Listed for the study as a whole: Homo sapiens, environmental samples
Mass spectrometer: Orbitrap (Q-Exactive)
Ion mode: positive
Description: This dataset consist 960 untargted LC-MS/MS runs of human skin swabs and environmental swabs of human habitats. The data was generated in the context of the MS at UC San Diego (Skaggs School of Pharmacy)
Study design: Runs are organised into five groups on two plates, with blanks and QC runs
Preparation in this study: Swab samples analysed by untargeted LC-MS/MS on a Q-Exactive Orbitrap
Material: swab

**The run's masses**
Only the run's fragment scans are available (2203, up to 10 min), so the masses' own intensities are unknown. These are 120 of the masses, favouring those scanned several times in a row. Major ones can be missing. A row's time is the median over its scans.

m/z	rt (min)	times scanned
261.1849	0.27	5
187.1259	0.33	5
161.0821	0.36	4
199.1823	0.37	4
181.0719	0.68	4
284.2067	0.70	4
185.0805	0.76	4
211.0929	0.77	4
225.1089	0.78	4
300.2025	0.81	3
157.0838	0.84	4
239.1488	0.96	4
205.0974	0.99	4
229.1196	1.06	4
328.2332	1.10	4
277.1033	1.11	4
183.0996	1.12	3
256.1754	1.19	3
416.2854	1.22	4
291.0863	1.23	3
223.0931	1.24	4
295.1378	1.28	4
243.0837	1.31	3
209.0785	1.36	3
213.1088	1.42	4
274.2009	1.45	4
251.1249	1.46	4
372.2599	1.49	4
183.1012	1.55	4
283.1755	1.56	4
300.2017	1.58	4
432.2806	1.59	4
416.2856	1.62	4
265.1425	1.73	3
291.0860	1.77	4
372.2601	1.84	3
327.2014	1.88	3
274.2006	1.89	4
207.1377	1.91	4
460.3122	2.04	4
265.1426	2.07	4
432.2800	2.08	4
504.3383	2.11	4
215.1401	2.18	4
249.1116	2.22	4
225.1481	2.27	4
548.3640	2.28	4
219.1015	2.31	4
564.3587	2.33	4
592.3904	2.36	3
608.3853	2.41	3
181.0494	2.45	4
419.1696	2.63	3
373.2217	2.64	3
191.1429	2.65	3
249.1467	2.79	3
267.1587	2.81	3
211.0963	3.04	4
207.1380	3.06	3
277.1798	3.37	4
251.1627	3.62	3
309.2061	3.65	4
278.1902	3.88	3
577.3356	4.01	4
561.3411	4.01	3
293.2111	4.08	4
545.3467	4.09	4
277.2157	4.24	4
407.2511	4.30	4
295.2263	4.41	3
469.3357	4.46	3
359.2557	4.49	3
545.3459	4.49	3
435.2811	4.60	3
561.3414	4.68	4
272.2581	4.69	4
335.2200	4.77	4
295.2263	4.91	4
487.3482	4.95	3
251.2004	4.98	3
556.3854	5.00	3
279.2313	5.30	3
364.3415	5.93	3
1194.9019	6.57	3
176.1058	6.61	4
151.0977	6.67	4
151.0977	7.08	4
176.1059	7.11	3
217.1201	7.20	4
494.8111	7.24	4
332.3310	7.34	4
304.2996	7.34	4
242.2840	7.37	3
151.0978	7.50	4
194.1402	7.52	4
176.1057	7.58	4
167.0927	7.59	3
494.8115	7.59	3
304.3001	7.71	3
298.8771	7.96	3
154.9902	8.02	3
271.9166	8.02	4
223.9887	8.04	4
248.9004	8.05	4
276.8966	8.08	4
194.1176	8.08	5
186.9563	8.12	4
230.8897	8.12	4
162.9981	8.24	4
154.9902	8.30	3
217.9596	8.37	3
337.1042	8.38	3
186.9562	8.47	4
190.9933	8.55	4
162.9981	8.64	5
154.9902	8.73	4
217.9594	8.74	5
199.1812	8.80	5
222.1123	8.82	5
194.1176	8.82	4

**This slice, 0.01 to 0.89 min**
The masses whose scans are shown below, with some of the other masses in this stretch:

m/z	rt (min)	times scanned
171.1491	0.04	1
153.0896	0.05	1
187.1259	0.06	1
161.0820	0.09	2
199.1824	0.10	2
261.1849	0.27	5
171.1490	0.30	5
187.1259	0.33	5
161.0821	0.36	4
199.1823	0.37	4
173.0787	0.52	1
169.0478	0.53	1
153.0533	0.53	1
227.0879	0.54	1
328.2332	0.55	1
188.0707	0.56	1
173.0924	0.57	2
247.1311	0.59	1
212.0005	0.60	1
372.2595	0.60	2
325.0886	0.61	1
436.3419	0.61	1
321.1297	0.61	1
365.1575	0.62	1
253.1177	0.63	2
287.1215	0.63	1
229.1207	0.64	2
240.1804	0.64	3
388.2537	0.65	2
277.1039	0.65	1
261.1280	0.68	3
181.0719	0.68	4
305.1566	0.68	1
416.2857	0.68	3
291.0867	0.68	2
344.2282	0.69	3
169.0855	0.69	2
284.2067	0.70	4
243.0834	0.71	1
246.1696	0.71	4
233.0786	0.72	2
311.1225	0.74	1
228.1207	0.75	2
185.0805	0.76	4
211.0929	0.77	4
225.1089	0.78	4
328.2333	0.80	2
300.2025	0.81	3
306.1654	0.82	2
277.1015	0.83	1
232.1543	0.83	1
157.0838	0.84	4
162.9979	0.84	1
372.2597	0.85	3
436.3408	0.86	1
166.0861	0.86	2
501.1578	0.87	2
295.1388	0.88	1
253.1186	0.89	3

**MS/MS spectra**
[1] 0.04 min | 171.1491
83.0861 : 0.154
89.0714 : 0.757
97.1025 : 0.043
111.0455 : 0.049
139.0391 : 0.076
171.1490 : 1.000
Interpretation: Ion C9H19N2O+, likely [M+H]+ of C9H18N2O; structure open. Confidence 0.91.
Assigned peaks:
- 171.1490 C9H19N2O+ precursor
- 89.0714 C3H9N2O+ (loss of C6H10)
- 83.0861 C6H11+ (loss of C3H8N2O)
Possible structures for C9H18N2O [M+H]+ (probability):
- 0.25 3-Cyclohexyl-1,1-dimethylurea, CN(C)C(=O)NC1CCCCC1
- 0.05 1-Cyclohexyl-3-ethylurea, CCNC(=O)NC1CCCCC1
- 0.70 none of these

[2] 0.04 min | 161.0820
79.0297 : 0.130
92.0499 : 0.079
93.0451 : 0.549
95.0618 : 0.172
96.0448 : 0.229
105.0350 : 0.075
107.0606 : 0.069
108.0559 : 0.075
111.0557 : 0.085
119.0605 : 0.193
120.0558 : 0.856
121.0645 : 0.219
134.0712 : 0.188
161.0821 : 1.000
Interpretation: Composition C8H9N4+; not identified further. Confidence 0.97.
Assigned peaks:
- 161.0821 C8H9N4+ precursor
- 134.0712 C7H8N3+ (loss of HCN)
- 121.0645 C6H7N3+•
- 120.0558 C6H6N3+ (loss of C2H3N)
- 119.0605 C7H7N2+ (loss of CH2N2)
- 108.0559 C5H6N3+ (loss of C3H3N)
- 107.0606 C6H7N2+ (loss of C2H2N2)
- 93.0451 C5H5N2+ (loss of C3H4N2)
- 92.0499 C6H6N+ (loss of C2H3N3)
- 79.0297 C4H3N2+ (loss of C4H6N2)

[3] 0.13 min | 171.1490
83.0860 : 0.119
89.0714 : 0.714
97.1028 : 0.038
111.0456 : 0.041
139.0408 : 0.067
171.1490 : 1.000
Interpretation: Ion C9H19N2O+, likely [M+H]+ of C9H18N2O; structure open. Confidence 0.91.
Assigned peaks:
- 171.1490 C9H19N2O+ precursor
- 89.0714 C3H9N2O+ (loss of C6H10)
- 83.0860 C6H11+ (loss of C3H8N2O)
Possible structures for C9H18N2O [M+H]+ (probability):
- 0.25 3-Cyclohexyl-1,1-dimethylurea, CN(C)C(=O)NC1CCCCC1
- 0.05 1-Cyclohexyl-3-ethylurea, CCNC(=O)NC1CCCCC1
- 0.70 none of these

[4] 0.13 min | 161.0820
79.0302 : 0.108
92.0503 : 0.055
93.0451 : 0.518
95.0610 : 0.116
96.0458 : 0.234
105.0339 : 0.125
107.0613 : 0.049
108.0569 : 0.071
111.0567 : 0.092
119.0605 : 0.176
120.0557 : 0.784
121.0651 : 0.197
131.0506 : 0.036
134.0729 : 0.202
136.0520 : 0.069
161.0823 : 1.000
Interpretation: Composition C8H9N4+; not identified further. Confidence 0.97.
Assigned peaks:
- 161.0823 C8H9N4+ precursor
- 120.0557 C6H6N3+ (loss of C2H3N)
- 119.0605 C7H7N2+ (loss of CH2N2)
- 107.0613 C6H7N2+ (loss of C2H2N2)
- 95.0610 C5H7N2+ (loss of C3H2N2)
- 93.0451 C5H5N2+ (loss of C3H4N2)
- 92.0503 C6H6N+ (loss of C2H3N3)

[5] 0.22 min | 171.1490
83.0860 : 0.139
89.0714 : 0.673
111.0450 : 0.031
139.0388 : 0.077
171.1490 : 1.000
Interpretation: Ion C9H19N2O+, likely [M+H]+ of C9H18N2O; structure open. Confidence 0.91.
Assigned peaks:
- 171.1490 C9H19N2O+ precursor
- 89.0714 C3H9N2O+ (loss of C6H10)
- 83.0860 C6H11+ (loss of C3H8N2O)
Possible structures for C9H18N2O [M+H]+ (probability):
- 0.25 3-Cyclohexyl-1,1-dimethylurea, CN(C)C(=O)NC1CCCCC1
- 0.05 1-Cyclohexyl-3-ethylurea, CCNC(=O)NC1CCCCC1
- 0.70 none of these

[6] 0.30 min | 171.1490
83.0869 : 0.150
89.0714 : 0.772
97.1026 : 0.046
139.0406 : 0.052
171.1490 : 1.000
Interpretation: Ion C9H19N2O+, likely [M+H]+ of C9H18N2O; structure open. Confidence 0.91.
Assigned peaks:
- 171.1490 C9H19N2O+ precursor
- 89.0714 C3H9N2O+ (loss of C6H10)
Possible structures for C9H18N2O [M+H]+ (probability):
- 0.25 3-Cyclohexyl-1,1-dimethylurea, CN(C)C(=O)NC1CCCCC1
- 0.05 1-Cyclohexyl-3-ethylurea, CCNC(=O)NC1CCCCC1
- 0.70 none of these

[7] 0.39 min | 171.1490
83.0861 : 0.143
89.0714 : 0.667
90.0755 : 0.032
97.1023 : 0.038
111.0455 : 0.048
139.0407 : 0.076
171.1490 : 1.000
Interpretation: Ion C9H19N2O+, likely [M+H]+ of C9H18N2O; structure open. Confidence 0.91.
Assigned peaks:
- 171.1490 C9H19N2O+ precursor
- 89.0714 C3H9N2O+ (loss of C6H10)
- 83.0861 C6H11+ (loss of C3H8N2O)
Possible structures for C9H18N2O [M+H]+ (probability):
- 0.25 3-Cyclohexyl-1,1-dimethylurea, CN(C)C(=O)NC1CCCCC1
- 0.05 1-Cyclohexyl-3-ethylurea, CCNC(=O)NC1CCCCC1
- 0.70 none of these

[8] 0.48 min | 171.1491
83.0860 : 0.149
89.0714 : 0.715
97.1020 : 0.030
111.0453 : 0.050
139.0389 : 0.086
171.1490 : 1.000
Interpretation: Ion C9H19N2O+, likely [M+H]+ of C9H18N2O; structure open. Confidence 0.91.
Assigned peaks:
- 171.1490 C9H19N2O+ precursor
- 97.1020 C7H13+ (loss of C2H6N2O)
- 89.0714 C3H9N2O+ (loss of C6H10)
- 83.0860 C6H11+ (loss of C3H8N2O)
Possible structures for C9H18N2O [M+H]+ (probability):
- 0.25 3-Cyclohexyl-1,1-dimethylurea, CN(C)C(=O)NC1CCCCC1
- 0.05 1-Cyclohexyl-3-ethylurea, CCNC(=O)NC1CCCCC1
- 0.70 none of these

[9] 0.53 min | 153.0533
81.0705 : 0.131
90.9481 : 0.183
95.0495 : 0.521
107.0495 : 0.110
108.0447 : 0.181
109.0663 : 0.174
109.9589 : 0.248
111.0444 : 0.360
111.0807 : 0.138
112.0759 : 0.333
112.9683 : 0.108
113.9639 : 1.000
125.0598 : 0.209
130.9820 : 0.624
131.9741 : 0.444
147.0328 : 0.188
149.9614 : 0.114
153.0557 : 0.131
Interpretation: Composition C8H9O3+; not identified further. Much of the strong signal is not assigned to this ion.

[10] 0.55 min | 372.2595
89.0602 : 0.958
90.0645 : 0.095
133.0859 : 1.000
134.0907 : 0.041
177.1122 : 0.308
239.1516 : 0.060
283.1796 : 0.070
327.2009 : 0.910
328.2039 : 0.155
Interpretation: Ion C16H38NO8+, likely [M+NH4]+ of C16H34O8; structure open. Confidence 0.93. Likely class: Organooxygen compounds.
Assigned peaks:
- 327.2009 C14H31O8+ (loss of C2H7N)
- 177.1122 C8H17O4+
- 133.0859 C6H13O3+
- 89.0602 C4H9O2+
Possible structures for C16H34O8 [M+NH4]+ (probability):
- 0.20 CCOCCOCCOCCOCCOCCOCCOCCO
- 0.80 none of these

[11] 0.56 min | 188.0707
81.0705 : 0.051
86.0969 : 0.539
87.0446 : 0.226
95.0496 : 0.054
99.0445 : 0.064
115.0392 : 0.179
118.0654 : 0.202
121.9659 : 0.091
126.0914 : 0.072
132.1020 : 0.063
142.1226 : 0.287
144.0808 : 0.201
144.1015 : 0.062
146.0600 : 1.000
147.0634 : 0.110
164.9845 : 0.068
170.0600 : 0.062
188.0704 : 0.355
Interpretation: Composition C11H10NO2+; not identified further. Confidence 0.98.
Assigned peaks:
- 188.0704 C11H10NO2+ precursor
- 170.0600 C11H8NO+ (loss of H2O)
- 146.0600 C9H8NO+ (loss of C2H2O)
- 144.0808 C10H10N+ (loss of CO2)
- 118.0654 C8H8N+ (loss of C3H2O2)
- 99.0445 C5H7O2+ (loss of C6H3N)
- 95.0496 C6H7O+ (loss of C5H3NO)

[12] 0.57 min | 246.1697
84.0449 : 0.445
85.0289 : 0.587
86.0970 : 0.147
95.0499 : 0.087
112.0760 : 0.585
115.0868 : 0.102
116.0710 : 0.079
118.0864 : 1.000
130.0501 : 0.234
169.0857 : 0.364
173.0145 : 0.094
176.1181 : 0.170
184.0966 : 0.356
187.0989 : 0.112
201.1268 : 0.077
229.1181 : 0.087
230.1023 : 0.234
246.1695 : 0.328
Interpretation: Composition C12H24NO4+; not identified further. Confidence 0.92.
Assigned peaks:
- 246.1695 C12H24NO4+ precursor
- 184.0966 C9H14NO3+
- 169.0857 C9H13O3+
- 130.0501 C5H8NO3+
- 118.0864 C5H12NO2+
- 116.0710 C5H10NO2+
- 112.0760 C6H10NO+
- 95.0499 C6H7O+
- 86.0970 C5H12N+
- 85.0289 C4H5O2+
- 84.0449 C4H6NO+

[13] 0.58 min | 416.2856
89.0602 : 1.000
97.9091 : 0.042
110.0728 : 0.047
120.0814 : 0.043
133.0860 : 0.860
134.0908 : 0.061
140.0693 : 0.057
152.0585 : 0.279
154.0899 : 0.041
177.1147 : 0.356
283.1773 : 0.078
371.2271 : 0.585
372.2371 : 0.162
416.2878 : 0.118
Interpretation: Ion formula probably C18H42NO9+. Confidence 0.84. Likely class: Organooxygen compounds.
Assigned peaks:
- 416.2878 C18H42NO9+ precursor
- 371.2271 C16H35O9+ (loss of C2H7N)
- 177.1147 C11H15NO+•
- 133.0860 C6H13O3+
- 89.0602 C4H9O2+

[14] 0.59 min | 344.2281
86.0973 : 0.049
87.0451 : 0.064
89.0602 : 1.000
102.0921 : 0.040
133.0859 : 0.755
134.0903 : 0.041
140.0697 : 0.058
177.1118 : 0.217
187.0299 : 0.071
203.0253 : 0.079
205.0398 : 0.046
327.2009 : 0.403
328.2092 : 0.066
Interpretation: Best structure, with high confidence: heptaethylene glycol, OCCOCCOCCOCCOCCOCCOCCO (C14H30O8, [M+NH4]+). Confidence 0.93. Likely class: Organooxygen compounds.
Assigned peaks:
- 327.2009 C14H31O8+ (loss of NH3)
- 177.1118 C8H17O4+
- 133.0859 C6H13O3+
- 89.0602 C4H9O2+
- 87.0451 C4H7O2+
Possible structures for C14H30O8 [M+NH4]+ (probability):
- 0.93 heptaethylene glycol, OCCOCCOCCOCCOCCOCCOCCO
- 0.07 none of these

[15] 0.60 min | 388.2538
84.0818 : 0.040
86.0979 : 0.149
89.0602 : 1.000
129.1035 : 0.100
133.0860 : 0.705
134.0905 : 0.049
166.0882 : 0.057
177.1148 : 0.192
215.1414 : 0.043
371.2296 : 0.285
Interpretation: Likely Octaethylene glycol, OCCOCCOCCOCCOCCOCCOCCOCCO or a close isomer (C16H34O9, [M+NH4]+). Confidence 0.87. Likely class: Organooxygen compounds.
Assigned peaks:
- 371.2296 C16H35O9+ (loss of NH3)
- 177.1148 C11H15NO+•
- 133.0860 C6H13O3+
- 89.0602 C4H9O2+
Possible structures for C16H34O9 [M+NH4]+ (probability):
- 0.44 Octaethylene glycol, OCCOCCOCCOCCOCCOCCOCCOCCO
- 0.56 none of these

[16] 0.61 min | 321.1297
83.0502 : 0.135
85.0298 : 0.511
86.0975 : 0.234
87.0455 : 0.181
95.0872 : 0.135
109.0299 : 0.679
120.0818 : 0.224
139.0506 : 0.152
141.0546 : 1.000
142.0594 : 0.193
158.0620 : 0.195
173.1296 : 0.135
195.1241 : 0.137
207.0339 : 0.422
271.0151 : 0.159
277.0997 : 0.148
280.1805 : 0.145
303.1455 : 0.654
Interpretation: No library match. Formula: undetermined. Low-mass fragments fit 120.0818 C8H10N+. Commonly read as 120.0818 (phenylalanine immonium), though other structures fit.

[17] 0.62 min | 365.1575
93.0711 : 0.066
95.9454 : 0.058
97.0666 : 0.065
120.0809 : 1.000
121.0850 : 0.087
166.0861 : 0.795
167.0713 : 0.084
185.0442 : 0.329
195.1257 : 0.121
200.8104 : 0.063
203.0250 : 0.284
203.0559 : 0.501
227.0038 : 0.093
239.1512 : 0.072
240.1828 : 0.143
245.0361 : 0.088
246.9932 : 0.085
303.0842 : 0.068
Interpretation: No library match. Formula: undetermined. Low-mass fragments fit 167.0713 C9H11O3+, 120.0809 C8H10N+. Commonly read as 120.0809 (phenylalanine immonium), though other structures fit.

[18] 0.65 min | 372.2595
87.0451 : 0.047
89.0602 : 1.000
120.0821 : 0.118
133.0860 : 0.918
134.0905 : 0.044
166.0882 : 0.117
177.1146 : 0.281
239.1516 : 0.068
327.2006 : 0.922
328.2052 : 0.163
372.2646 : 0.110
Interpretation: Composition C16H38NO8+; not identified further. Confidence 0.96. Likely class: Organooxygen compounds.
Assigned peaks:
- 327.2006 C14H31O8+ (loss of C2H7N)
- 177.1146 C11H15NO+•
- 133.0860 C6H13O3+
- 89.0602 C4H9O2+
- 87.0451 C4H7O2+

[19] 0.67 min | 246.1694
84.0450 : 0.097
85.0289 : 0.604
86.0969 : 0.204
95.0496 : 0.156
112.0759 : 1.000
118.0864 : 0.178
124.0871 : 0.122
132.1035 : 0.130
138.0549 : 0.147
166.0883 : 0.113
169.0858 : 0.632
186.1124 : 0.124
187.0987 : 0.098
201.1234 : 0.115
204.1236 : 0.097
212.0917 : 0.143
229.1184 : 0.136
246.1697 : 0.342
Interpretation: Composition C12H24NO4+; not identified further. Confidence 0.98.
Assigned peaks:
- 246.1697 C12H24NO4+ precursor
- 204.1236 C9H18NO4+ (loss of C3H6)
- 186.1124 C9H16NO3+ (loss of C3H8O)
- 169.0858 C9H13O3+
- 118.0864 C5H12NO2+
- 112.0759 C6H10NO+
- 95.0496 C6H7O+
- 86.0969 C5H12N+
- 85.0289 C4H5O2+
- 84.0450 C4H6NO+

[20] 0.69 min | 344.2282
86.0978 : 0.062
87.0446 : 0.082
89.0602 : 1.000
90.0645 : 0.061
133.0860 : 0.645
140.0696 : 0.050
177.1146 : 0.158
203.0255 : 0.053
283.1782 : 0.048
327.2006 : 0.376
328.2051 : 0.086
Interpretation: Best structure, with high confidence: heptaethylene glycol, OCCOCCOCCOCCOCCOCCOCCO (C14H30O8, [M+NH4]+). Confidence 0.95. Likely class: Organooxygen compounds.
Assigned peaks:
- 327.2006 C14H31O8+ (loss of NH3)
- 177.1146 C11H15NO+•
- 133.0860 C6H13O3+
- 89.0602 C4H9O2+
- 87.0446 C4H7O2+
Possible structures for C14H30O8 [M+NH4]+ (probability):
- 0.95 heptaethylene glycol, OCCOCCOCCOCCOCCOCCOCCO
- 0.05 none of these

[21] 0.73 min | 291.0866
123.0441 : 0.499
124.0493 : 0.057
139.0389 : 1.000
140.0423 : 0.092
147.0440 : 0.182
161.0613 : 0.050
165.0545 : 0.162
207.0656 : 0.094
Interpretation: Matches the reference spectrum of epicatechin. Formula C15H14O6, ion [M+H]+, structure Oc1cc(O)c2c(c1)OC(c1ccc(O)c(O)c1)C(O)C2. The spectrum does not separate it from 3`,4,4`,5,7-Pentahydroxyflavan (Oc1cc(O)c2c(c1)OC(c1ccc(O)c(O)c1)CC2O). Class: Flavonoids.
Assigned peaks:
- 207.0656 C11H11O4+ (loss of C4H4O2)
- 165.0545 C9H9O3+
- 147.0440 C9H7O2+
- 139.0389 C7H7O3+
- 123.0441 C7H7O2+

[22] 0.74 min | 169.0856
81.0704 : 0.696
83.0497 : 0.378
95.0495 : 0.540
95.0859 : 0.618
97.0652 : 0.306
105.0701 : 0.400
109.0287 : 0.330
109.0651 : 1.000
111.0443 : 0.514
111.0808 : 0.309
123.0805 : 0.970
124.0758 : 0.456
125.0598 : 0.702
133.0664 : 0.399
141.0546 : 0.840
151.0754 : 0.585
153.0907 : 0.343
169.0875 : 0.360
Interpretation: Composition C9H13O3+; not identified further. Confidence 1.00.
Assigned peaks:
- 169.0875 C9H13O3+ precursor
- 151.0754 C9H11O2+ (loss of H2O)
- 141.0546 C7H9O3+ (loss of C2H4)
- 125.0598 C7H9O2+ (loss of C2H4O)
- 111.0808 C7H11O+ (loss of C2H2O2)
- 111.0443 C6H7O2+ (loss of C3H6O)
- 109.0651 C7H9O+ (loss of C2H4O2)
- 109.0287 C6H5O2+ (loss of C3H8O)
- 105.0701 C8H9+ (loss of CH2O2 + H2O)
- 97.0652 C6H9O+ (loss of C3H4O2)
- 95.0859 C7H11+ (loss of C2H2O3)
- 95.0495 C6H7O+ (loss of C3H6O2)
- 83.0497 C5H7O+ (loss of C4H6O2)
- 81.0704 C6H9+ (loss of C3H4O3)

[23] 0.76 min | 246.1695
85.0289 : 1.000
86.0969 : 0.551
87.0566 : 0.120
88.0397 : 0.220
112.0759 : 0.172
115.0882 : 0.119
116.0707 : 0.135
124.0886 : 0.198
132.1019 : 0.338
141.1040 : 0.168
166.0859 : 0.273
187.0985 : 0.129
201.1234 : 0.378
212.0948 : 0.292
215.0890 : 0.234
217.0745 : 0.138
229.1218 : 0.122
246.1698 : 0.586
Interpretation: Composition C12H24NO4+; not identified further. Confidence 0.99.
Assigned peaks:
- 246.1698 C12H24NO4+ precursor
- 166.0859 C9H12NO2+
- 132.1019 C6H14NO2+
- 116.0707 C5H10NO2+
- 112.0759 C6H10NO+
- 88.0397 C3H6NO2+
- 86.0969 C5H12N+
- 85.0289 C4H5O2+

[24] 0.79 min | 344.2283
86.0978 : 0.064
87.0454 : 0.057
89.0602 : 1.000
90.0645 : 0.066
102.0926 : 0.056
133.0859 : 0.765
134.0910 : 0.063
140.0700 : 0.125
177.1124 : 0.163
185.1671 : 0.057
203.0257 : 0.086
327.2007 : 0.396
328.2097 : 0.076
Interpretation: Best structure, with high confidence: heptaethylene glycol, OCCOCCOCCOCCOCCOCCOCCO (C14H30O8, [M+NH4]+). Confidence 0.94. Likely class: Organooxygen compounds.
Assigned peaks:
- 327.2007 C14H31O8+ (loss of NH3)
- 177.1124 C8H17O4+
- 133.0859 C6H13O3+
- 89.0602 C4H9O2+
Possible structures for C14H30O8 [M+NH4]+ (probability):
- 0.94 heptaethylene glycol, OCCOCCOCCOCCOCCOCCOCCO
- 0.06 none of these

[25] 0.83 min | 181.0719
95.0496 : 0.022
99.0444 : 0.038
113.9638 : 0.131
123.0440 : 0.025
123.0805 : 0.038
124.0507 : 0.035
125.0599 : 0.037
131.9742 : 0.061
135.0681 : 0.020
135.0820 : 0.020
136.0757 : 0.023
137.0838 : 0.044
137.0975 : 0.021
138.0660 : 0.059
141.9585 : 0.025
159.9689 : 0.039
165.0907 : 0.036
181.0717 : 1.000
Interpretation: Ion formula probably C7H9N4O2+.

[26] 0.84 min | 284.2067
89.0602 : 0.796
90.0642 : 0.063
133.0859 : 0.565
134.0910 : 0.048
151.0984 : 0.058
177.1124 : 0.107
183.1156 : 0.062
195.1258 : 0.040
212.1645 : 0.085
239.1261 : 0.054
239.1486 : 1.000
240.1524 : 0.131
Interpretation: [M+NH4]+ of C12H26O6; best candidate, uncertain: 3,6,9,12,15-Pentaoxaheptadecan-1-ol, CCOCCOCCOCCOCCOCCO. Confidence 0.53. Likely class: Organooxygen compounds.
Assigned peaks:
- 239.1486 C10H23O6+ (loss of C2H7N)
- 212.1645 C12H22NO2+
- 133.0859 C6H13O3+
- 89.0602 C4H9O2+
Possible structures for C12H26O6 [M+NH4]+ (probability):
- 0.53 3,6,9,12,15-Pentaoxaheptadecan-1-ol, CCOCCOCCOCCOCCOCCO
- 0.47 none of these

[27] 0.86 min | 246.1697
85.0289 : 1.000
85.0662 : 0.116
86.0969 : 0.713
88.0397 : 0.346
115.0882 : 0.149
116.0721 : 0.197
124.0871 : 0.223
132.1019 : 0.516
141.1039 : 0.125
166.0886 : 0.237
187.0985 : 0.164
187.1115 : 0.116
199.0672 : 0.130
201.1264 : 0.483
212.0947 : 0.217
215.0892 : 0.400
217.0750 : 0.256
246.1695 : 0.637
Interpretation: Composition C12H24NO4+; not identified further.

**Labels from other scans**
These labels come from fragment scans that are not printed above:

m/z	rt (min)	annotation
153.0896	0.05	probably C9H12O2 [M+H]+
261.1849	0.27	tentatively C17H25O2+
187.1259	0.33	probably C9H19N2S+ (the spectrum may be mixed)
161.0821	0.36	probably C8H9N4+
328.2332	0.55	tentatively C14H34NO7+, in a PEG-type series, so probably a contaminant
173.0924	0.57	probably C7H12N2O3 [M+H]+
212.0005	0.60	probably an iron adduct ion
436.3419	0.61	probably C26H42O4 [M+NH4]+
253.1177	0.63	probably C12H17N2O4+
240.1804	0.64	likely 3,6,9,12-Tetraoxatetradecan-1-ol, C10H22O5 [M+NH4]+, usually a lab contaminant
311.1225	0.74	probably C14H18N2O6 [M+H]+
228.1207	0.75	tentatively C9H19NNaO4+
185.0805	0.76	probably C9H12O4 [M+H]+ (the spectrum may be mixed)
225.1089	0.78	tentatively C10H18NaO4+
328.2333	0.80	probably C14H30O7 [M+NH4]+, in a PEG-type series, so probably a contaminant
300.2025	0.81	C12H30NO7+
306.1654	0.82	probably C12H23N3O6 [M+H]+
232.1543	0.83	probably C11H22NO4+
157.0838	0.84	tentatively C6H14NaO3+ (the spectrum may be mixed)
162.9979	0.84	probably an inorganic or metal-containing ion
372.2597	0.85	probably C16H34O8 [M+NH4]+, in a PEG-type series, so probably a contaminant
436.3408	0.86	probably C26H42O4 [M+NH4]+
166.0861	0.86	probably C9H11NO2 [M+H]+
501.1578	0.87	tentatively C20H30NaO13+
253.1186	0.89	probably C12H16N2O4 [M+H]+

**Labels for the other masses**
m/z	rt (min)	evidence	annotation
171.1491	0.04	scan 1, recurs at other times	probably C9H18N2O [M+H]+ (perhaps background, or a peak's tail)
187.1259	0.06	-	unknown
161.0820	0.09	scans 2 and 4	C8H9N4+
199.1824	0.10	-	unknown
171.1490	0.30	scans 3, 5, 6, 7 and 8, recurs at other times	probably C9H18N2O [M+H]+ (perhaps background, or a peak's tail)
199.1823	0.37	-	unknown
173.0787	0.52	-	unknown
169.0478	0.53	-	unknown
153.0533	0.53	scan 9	probably C8H9O3+ (the spectrum may be mixed)
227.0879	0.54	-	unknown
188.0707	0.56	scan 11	C11H10NO2+
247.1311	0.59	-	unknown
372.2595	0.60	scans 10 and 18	probably C16H34O8 [M+NH4]+, in a PEG-type series, so probably a contaminant
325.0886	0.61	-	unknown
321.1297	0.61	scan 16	unknown
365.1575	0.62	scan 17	unknown
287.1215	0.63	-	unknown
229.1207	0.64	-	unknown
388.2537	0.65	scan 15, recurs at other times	likely Octaethylene glycol or an isomer, C16H34O9 [M+NH4]+, usually a lab contaminant (perhaps background, or a peak's tail)
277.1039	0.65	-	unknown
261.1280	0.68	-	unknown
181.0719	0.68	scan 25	tentatively C7H9N4O2+
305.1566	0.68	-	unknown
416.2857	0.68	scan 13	tentatively C18H42NO9+, in a PEG-type series, so probably a contaminant
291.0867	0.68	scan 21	putatively epicatechin or an isomer, C15H14O6 [M+H]+
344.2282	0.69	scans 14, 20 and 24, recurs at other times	heptaethylene glycol, C14H30O8 [M+NH4]+, usually a lab contaminant (perhaps background, or a peak's tail)
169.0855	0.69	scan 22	C9H13O3+
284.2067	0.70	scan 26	tentatively 3,6,9,12,15-Pentaoxaheptadecan-1-ol, C12H26O6 [M+NH4]+, usually a lab contaminant
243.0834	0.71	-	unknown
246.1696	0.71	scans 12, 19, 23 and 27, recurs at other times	C12H24NO4+ (perhaps background, or a peak's tail)
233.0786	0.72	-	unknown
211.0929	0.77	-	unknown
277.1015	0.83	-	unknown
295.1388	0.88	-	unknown